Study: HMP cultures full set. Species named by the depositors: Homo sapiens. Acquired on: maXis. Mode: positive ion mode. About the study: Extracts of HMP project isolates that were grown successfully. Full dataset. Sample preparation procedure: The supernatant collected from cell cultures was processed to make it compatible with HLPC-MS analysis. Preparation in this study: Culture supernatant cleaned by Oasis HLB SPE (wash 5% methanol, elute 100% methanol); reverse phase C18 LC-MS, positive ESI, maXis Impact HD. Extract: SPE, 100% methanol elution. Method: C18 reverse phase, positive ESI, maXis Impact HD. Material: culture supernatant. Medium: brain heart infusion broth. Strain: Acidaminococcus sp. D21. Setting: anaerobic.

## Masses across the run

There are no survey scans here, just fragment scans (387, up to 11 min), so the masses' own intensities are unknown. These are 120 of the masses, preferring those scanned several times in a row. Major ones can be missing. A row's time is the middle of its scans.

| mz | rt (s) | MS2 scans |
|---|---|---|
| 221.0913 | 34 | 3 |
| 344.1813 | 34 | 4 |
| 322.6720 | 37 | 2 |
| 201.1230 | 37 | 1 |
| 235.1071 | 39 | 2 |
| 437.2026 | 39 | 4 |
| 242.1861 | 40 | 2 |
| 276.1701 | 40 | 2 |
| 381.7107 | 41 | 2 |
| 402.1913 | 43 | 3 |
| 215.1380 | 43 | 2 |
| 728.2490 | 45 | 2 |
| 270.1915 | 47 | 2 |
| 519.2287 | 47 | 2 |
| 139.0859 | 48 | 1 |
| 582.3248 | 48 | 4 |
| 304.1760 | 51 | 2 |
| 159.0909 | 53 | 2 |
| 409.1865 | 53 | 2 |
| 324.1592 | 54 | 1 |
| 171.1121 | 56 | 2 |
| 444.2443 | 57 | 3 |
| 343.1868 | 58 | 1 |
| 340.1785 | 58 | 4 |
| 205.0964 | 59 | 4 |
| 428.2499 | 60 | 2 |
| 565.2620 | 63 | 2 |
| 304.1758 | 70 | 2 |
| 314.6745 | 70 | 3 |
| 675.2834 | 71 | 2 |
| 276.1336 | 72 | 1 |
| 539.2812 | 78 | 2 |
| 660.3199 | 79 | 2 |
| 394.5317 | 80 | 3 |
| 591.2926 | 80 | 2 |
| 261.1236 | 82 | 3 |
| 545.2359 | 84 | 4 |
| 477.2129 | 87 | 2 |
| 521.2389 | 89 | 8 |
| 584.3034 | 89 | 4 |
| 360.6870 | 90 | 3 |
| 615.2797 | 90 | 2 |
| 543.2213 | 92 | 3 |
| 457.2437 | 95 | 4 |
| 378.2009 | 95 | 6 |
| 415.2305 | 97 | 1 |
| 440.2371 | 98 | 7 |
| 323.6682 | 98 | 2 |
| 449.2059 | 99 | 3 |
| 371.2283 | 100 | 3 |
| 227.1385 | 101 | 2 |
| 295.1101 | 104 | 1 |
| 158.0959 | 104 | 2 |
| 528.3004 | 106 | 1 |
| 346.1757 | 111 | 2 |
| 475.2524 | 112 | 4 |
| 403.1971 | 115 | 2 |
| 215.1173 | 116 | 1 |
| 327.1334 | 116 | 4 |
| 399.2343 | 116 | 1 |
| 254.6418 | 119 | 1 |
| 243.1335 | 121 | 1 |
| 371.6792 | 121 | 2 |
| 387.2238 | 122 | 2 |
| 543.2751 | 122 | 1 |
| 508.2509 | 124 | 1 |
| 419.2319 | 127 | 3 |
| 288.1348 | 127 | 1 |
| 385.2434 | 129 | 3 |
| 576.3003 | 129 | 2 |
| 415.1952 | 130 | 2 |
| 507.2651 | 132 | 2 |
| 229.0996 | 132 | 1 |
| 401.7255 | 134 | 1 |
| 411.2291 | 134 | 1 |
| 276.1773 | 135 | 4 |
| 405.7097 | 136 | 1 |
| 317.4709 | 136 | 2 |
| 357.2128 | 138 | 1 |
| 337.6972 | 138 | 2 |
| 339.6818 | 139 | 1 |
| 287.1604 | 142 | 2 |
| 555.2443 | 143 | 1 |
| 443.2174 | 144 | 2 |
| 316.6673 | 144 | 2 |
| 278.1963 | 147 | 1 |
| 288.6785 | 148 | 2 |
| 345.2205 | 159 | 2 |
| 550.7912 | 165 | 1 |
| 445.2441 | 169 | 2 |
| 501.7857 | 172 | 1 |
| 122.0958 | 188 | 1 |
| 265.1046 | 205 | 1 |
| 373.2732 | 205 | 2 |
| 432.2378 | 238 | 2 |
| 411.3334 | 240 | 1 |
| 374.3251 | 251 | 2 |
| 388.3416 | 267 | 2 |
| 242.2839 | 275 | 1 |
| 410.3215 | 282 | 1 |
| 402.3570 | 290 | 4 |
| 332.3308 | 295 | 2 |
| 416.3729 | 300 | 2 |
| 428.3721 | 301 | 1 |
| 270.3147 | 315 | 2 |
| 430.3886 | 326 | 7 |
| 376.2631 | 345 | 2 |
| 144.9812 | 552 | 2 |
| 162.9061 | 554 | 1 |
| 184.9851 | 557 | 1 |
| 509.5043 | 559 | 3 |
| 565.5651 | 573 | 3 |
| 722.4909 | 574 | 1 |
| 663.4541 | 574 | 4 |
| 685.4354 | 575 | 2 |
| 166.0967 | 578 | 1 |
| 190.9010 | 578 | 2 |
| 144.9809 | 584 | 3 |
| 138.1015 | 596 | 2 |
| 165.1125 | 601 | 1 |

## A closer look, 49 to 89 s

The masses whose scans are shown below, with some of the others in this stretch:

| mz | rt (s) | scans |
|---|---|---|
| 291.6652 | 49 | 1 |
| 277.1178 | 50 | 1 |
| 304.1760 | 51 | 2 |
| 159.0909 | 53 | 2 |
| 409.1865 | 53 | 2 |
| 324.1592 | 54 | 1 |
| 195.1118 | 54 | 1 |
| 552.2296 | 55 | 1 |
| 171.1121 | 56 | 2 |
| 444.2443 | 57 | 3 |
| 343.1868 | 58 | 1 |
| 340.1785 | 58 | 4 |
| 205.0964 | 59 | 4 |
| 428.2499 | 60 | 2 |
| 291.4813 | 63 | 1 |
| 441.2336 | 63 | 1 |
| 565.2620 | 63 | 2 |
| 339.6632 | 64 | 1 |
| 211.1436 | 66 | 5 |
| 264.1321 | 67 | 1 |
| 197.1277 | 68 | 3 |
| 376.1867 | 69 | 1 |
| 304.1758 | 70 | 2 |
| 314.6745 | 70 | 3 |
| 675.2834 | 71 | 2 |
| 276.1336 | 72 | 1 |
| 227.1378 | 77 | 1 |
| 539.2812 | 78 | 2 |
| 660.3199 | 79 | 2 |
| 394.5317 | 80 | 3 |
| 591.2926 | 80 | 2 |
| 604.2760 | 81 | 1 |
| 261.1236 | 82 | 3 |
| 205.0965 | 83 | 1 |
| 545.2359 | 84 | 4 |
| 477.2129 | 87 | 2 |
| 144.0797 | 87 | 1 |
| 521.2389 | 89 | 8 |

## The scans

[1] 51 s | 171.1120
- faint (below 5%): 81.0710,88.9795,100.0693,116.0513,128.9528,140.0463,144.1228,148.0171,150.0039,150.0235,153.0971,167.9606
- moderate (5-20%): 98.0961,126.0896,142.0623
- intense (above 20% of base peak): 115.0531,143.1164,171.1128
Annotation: Ion formula C8H15N2O2+; adduct and structure open. This scan alone may not settle the call.

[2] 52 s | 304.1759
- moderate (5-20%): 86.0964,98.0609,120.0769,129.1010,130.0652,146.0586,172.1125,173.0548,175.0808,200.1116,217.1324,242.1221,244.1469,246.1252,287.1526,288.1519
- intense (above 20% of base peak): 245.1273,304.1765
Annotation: Likely N=C(N)NCCCC1NC(=O)C(Cc2ccccc2)NC1=O or a close isomer (C15H21N5O2, [M+H]+). Estimated probability 0.71.
Annotated peaks: 304.1765 C15H22N5O2+ precursor; 245.1273 C14H17N2O2+ loss of CH5N3; 217.1324 C13H17N2O+ loss of C2H5N3O; 172.1125 C12H14N+; 130.0652 C9H8N+; 129.1010 C6H13N2O+; 120.0769 C3H10N3O2+; 98.0609 C5H8NO+; 86.0964 C5H12N+

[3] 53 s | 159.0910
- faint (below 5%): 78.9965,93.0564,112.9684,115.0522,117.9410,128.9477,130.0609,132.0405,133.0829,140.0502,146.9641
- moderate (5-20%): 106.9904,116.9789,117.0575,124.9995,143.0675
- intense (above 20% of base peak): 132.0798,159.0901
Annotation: Ion formula probably C10H11N2+. This scan alone may not settle the call. Estimated probability 0.87.
Annotated peaks: 159.0901 C10H11N2+ precursor; 132.0798 C9H10N+ loss of HCN; 117.0575 C8H7N+•
Chance of each structure for C10H10N2 [M+H]+: 1,2,3,4-tetrahydropyrrolo[2,3-b]indole, c1ccc2c3c([nH]c2c1)NCC3 (0.28); 2-(1H-indol-3-yl)ethanimine, N=CCc1c[nH]c2ccccc12 (0.05); something else (0.67)

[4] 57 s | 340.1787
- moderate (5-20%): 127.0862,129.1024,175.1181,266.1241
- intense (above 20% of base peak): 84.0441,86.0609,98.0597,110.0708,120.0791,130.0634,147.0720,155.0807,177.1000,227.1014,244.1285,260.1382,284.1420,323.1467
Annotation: Ion formula probably C18H22N5O2+. This scan alone may not settle the call.

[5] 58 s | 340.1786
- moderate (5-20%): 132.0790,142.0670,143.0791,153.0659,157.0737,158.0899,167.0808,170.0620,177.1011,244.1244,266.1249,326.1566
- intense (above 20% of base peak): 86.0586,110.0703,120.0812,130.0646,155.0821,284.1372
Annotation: [M+H]+ of C18H21N5O2; a weak lead is Alogliptin, Cn1c(=O)cc(N2CCCC(N)C2)n(Cc2ccccc2C#N)c1=O or something close to it. This scan alone may not settle the call. Estimated probability 0.64.
Annotated peaks: 284.1372 C16H18N3O2+ loss of C2H4N2; 177.1011 C10H13N2O+; 167.0808 C8H11N2O2+; 155.0821 C7H11N2O2+; 153.0659 C7H9N2O2+; 130.0646 C9H8N+; 120.0812 C8H10N+; 110.0703 C5H8N3+
Chance of each structure for C18H21N5O2 [M+H]+: Alogliptin, Cn1c(=O)cc(N2CCCC(N)C2)n(Cc2ccccc2C#N)c1=O (0.38); something else (0.62)

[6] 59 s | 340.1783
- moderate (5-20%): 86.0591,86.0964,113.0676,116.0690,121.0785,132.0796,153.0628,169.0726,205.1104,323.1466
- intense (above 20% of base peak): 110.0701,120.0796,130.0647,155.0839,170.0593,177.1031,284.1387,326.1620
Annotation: [M+H]+ of C18H21N5O2; a weak lead is Alogliptin, Cn1c(=O)cc(N2CCCC(N)C2)n(Cc2ccccc2C#N)c1=O or something close to it. This scan alone may not settle the call. Estimated probability 0.56.
Annotated peaks: 326.1620 C17H20N5O2+ loss of CH2; 284.1387 C16H18N3O2+ loss of C2H4N2; 177.1031 C10H13N2O+; 170.0593 C11H8NO+; 169.0726 C6H9N4O2+; 155.0839 C12H11+; 132.0796 C9H10N+; 130.0647 C9H8N+; 120.0796 C8H10N+; 110.0701 C5H8N3+; 86.0964 C5H12N+; 86.0591 C4H8NO+
Chance of each structure for C18H21N5O2 [M+H]+: Alogliptin, Cn1c(=O)cc(N2CCCC(N)C2)n(Cc2ccccc2C#N)c1=O (0.33); something else (0.67)

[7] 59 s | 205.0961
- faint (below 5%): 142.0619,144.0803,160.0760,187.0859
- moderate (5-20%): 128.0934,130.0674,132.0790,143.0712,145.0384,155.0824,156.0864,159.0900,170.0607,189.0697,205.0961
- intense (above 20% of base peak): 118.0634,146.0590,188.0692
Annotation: [M+H]+ of C11H12N2O2, probably Tryptophan, NC(Cc1c[nH]c2ccccc12)C(=O)O. Estimated probability 0.86.
Annotated peaks: 205.0961 C11H13N2O2+ precursor; 188.0692 C11H10NO2+ loss of NH3; 187.0859 C11H11N2O+ loss of H2O; 170.0607 C11H8NO+ loss of H2O + NH3; 159.0900 C10H11N2+ tryptophan immonium; 146.0590 C9H8NO+ loss of C2H5NO; 145.0384 C8H5N2O+ loss of C3H8O; 144.0803 C10H10N+ loss of CH3NO2
Chance of each structure for C11H12N2O2 [M+H]+: Tryptophan, NC(Cc1c[nH]c2ccccc12)C(=O)O (0.86); something else (0.14)

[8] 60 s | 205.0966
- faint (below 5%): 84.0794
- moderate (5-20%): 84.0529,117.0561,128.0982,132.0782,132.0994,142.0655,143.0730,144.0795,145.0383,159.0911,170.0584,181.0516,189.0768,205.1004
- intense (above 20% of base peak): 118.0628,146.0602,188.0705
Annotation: [M+H]+ of C11H12N2O2, probably Tryptophan, NC(Cc1c[nH]c2ccccc12)C(=O)O. Estimated probability 0.81. Class: Indoles and derivatives.
Annotated peaks: 188.0705 C11H10NO2+ loss of NH3; 170.0584 C11H8NO+ loss of H2O + NH3; 159.0911 C10H11N2+ tryptophan immonium; 146.0602 C9H8NO+ loss of C2H5NO; 145.0383 C8H5N2O+ loss of C3H8O; 144.0795 C10H10N+ loss of CH3NO2; 142.0655 C10H8N+ loss of CH5NO2; 117.0561 C8H7N+•; 84.0794 C5H10N+
Chance of each structure for C11H12N2O2 [M+H]+: Tryptophan, NC(Cc1c[nH]c2ccccc12)C(=O)O (0.81); something else (0.19)

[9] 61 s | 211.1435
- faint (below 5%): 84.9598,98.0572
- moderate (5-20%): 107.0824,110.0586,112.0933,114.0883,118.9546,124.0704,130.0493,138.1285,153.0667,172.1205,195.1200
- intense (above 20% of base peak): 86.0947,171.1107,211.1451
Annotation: Likely formula C11H18N2O2 ([M+H]+, ion C11H19N2O2+).

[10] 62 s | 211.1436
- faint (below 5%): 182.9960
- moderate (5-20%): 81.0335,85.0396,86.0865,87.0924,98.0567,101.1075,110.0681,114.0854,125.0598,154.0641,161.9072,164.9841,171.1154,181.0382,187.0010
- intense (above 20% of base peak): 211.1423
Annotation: Ion formula C11H19N2O2+; adduct and structure open. This scan alone may not settle the call.

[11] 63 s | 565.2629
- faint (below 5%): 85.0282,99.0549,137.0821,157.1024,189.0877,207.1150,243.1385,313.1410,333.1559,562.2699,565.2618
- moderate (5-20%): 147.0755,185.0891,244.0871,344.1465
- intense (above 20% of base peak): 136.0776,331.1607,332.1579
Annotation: Likely formula C25H36N6O9 ([M+H]+, ion C25H37N6O9+). Estimated probability 0.93. Class: Polypeptides. This scan alone may not settle the call.
Annotated peaks: 565.2618 C25H37N6O9+ precursor; 331.1607 C13H23N4O6+; 207.1150 C16H15+; 147.0755 C5H11N2O3+
Chance of each structure for C25H36N6O9 [M+H]+: CC(N)C(=O)NC(Cc1ccc(O)cc1)C(=O)N1CCCC1C(=O)NC(CO)C(=O)NCC(=O)NC(C)C(=O)O (in silico) (0.09); CC(NC(=O)CNC(=O)C(CO)NC(=O)C1CCCN1C(=O)C(C)NC(=O)C(N)Cc1ccc(O)cc1)C(=O)O (in silico) (0.03); something else (0.88)

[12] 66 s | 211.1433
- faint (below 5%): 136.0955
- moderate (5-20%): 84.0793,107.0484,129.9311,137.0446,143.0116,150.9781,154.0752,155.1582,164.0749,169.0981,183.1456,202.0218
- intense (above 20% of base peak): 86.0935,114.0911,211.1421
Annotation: [M+H]+ of C11H18N2O2; a weak lead is Cyclo(proline-leucine), CC(C)CC1NC(=O)C2CCCN2C1=O or something close to it.

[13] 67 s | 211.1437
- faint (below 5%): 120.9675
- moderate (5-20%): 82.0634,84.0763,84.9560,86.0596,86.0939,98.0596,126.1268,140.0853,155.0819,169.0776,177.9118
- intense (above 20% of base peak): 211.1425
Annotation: Likely formula C11H18N2O2 ([M+H]+, ion C11H19N2O2+).

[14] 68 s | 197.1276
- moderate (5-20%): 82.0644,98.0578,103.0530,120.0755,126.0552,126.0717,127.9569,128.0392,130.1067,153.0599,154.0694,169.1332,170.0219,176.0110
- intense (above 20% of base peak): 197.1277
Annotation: Ion formula C10H17N2O2+; adduct and structure open. This scan alone may not settle the call.

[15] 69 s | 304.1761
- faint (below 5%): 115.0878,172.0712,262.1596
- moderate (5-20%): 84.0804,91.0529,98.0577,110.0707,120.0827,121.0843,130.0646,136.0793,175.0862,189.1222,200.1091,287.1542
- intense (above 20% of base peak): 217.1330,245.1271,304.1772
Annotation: [M+H]+ of C15H21N5O2; a weak lead is N=C(N)NCCCC1NC(=O)C(Cc2ccccc2)NC1=O or something close to it. Estimated probability 0.68.
Annotated peaks: 304.1772 C15H22N5O2+ precursor; 245.1271 C14H17N2O2+ loss of CH5N3; 217.1330 C13H17N2O+ loss of C2H5N3O; 175.0862 C10H11N2O+; 130.0646 C9H8N+; 110.0707 C5H8N3+; 91.0529 C7H7+; 84.0804 C5H10N+

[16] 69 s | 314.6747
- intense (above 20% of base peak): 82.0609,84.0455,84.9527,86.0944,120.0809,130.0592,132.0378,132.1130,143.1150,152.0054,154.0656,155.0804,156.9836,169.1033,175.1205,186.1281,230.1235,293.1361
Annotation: Formula: undetermined. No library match.

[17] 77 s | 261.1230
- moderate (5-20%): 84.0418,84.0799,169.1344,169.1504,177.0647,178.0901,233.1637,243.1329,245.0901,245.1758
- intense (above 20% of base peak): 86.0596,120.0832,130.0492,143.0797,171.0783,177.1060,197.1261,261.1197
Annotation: Ion formula C14H17N2O3+; adduct and structure open. This scan alone may not settle the call. Much of the strong signal is not assigned to this ion.

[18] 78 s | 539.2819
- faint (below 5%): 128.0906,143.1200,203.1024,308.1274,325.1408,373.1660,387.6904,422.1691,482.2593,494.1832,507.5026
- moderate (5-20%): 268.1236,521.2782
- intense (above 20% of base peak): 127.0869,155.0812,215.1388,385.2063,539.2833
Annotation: Likely formula C24H38N6O8 ([M+H]+, ion C24H39N6O8+). This scan alone may not settle the call. Estimated probability 0.91.
Annotated peaks: 539.2833 C24H39N6O8+ precursor; 482.2593 C22H36N5O7+ loss of C2H3NO; 385.2063 C17H29N4O6+; 325.1408 C15H21N2O6+; 268.1236 C7H18N5O6+; 215.1388 C10H19N2O3+; 155.0812 C7H11N2O2+; 127.0869 C6H11N2O+
Chance of each structure for C24H38N6O8 [M+H]+: CC(C)C(NC(=O)C1CCCN1C(=O)CNC(=O)C1CC(O)CN1C(=O)C1CCCN1C(=O)CN)C(=O)O (in silico) (0.18); something else (0.82)

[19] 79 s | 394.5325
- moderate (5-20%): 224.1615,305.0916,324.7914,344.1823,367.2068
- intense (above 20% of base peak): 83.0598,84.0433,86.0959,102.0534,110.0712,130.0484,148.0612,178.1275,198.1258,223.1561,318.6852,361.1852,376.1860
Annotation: Small ions: 86.0959 C5H12N+, 83.0598 C4H7N2+. Possible markers: 86.0959 (leucine or isoleucine immonium). Formula: undetermined. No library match.

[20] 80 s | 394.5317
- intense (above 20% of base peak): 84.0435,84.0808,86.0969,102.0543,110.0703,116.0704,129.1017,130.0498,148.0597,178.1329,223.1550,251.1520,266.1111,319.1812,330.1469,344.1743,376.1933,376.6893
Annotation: Small ions: 130.0498 C5H8NO3+, 116.0704 C5H10NO2+, 102.0543 C4H8NO2+, 86.0969 C5H12N+, 84.0808 C5H10N+. Possible markers: 86.0969 (leucine or isoleucine immonium), 84.0808 (lysine or pipecolate immonium). Formula: undetermined. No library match.

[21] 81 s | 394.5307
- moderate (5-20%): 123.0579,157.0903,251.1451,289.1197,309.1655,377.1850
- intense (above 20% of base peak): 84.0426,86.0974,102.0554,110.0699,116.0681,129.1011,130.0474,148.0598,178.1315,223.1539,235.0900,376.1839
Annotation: Small ions: 102.0554 C4H8NO2+, 86.0974 C5H12N+. Possible markers: 86.0974 (leucine or isoleucine immonium). Formula: undetermined. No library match.

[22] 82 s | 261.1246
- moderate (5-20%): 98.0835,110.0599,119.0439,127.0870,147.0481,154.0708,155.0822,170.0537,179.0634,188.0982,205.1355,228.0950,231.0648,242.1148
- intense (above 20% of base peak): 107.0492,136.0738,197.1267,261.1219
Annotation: Ion formula probably C14H17N2O3+. Possibly formed in the source.

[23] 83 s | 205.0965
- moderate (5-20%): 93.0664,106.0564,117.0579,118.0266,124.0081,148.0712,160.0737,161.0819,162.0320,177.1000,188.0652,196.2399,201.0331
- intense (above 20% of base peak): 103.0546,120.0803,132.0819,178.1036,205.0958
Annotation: Likely formula C11H12N2O2 ([M+H]+, ion C11H13N2O2+).

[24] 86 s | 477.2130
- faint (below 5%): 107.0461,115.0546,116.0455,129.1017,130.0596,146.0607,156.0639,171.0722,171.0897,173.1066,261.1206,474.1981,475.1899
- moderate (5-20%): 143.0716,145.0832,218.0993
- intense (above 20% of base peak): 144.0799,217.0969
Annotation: Ion formula probably C26H29N4O5+. Estimated probability 0.67.
Annotated peaks: 217.0969 C12H13N2O2+; 144.0799 C10H10N+

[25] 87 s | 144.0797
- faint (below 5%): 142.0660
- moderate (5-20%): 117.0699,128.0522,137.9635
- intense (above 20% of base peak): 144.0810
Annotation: Ion formula probably C10H10N+.

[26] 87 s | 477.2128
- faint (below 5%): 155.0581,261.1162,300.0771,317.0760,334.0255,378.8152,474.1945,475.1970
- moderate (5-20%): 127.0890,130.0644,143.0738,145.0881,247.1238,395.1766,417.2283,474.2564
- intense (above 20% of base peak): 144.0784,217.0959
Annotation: Likely formula C26H28N4O5 ([M+H]+, ion C26H29N4O5+). Estimated probability 0.82.
Annotated peaks: 300.0771 C18H10N3O2+; 247.1238 C17H15N2+; 217.0959 C12H13N2O2+; 145.0881 C10H11N+•; 130.0644 C9H8N+

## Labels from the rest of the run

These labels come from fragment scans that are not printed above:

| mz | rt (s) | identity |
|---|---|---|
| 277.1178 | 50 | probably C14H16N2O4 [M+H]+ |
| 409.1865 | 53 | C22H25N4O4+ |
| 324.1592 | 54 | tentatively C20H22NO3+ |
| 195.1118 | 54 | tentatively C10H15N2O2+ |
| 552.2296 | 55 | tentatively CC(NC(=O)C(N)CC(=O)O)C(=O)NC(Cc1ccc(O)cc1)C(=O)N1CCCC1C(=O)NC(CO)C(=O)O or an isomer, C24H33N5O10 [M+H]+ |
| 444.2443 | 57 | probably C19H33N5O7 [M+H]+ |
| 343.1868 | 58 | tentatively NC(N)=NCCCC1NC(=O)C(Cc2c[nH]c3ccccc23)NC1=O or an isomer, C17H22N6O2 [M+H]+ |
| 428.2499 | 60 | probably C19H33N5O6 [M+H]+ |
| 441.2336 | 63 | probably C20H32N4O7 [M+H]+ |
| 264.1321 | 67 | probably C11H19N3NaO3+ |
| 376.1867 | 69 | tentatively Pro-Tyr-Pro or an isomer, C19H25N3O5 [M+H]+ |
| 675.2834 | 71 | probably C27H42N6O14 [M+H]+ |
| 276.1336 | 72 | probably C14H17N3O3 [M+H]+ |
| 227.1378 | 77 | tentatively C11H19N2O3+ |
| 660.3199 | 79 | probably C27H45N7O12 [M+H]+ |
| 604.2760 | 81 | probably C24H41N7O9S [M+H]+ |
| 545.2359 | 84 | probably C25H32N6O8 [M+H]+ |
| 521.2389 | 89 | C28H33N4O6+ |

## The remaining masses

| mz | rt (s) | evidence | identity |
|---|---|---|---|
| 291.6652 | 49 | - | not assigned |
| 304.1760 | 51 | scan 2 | likely N=C(N)NCCCC1NC(=O)C(Cc2ccccc2)NC1=O or an isomer, C15H21N5O2 [M+H]+ |
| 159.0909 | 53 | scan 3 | tentatively C10H11N2+ |
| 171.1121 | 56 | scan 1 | probably C8H15N2O2+ |
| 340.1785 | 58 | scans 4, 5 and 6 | tentatively Alogliptin or an isomer, C18H21N5O2 [M+H]+ |
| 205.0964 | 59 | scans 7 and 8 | likely Tryptophan, C11H12N2O2 [M+H]+ |
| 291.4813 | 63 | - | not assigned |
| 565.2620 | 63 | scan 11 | probably C25H36N6O9 [M+H]+ |
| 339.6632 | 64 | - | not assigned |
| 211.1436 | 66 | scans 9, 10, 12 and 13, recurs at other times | tentatively Cyclo(proline-leucine) or an isomer, C11H18N2O2 [M+H]+ (perhaps background, or a peak's tail) |
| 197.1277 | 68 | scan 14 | probably C10H17N2O2+ |
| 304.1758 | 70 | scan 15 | tentatively N=C(N)NCCCC1NC(=O)C(Cc2ccccc2)NC1=O or an isomer, C15H21N5O2 [M+H]+ |
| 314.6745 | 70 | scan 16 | not assigned |
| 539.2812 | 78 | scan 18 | probably C24H38N6O8 [M+H]+ |
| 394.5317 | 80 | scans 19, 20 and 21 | not assigned |
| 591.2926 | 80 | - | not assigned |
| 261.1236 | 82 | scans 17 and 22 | probably C14H17N2O3+ (the spectrum may be mixed) |
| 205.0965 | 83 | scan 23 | probably C11H12N2O2 [M+H]+ |
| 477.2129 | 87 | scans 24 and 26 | probably C26H28N4O5 [M+H]+ |
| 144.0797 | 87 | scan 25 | tentatively C10H10N+ |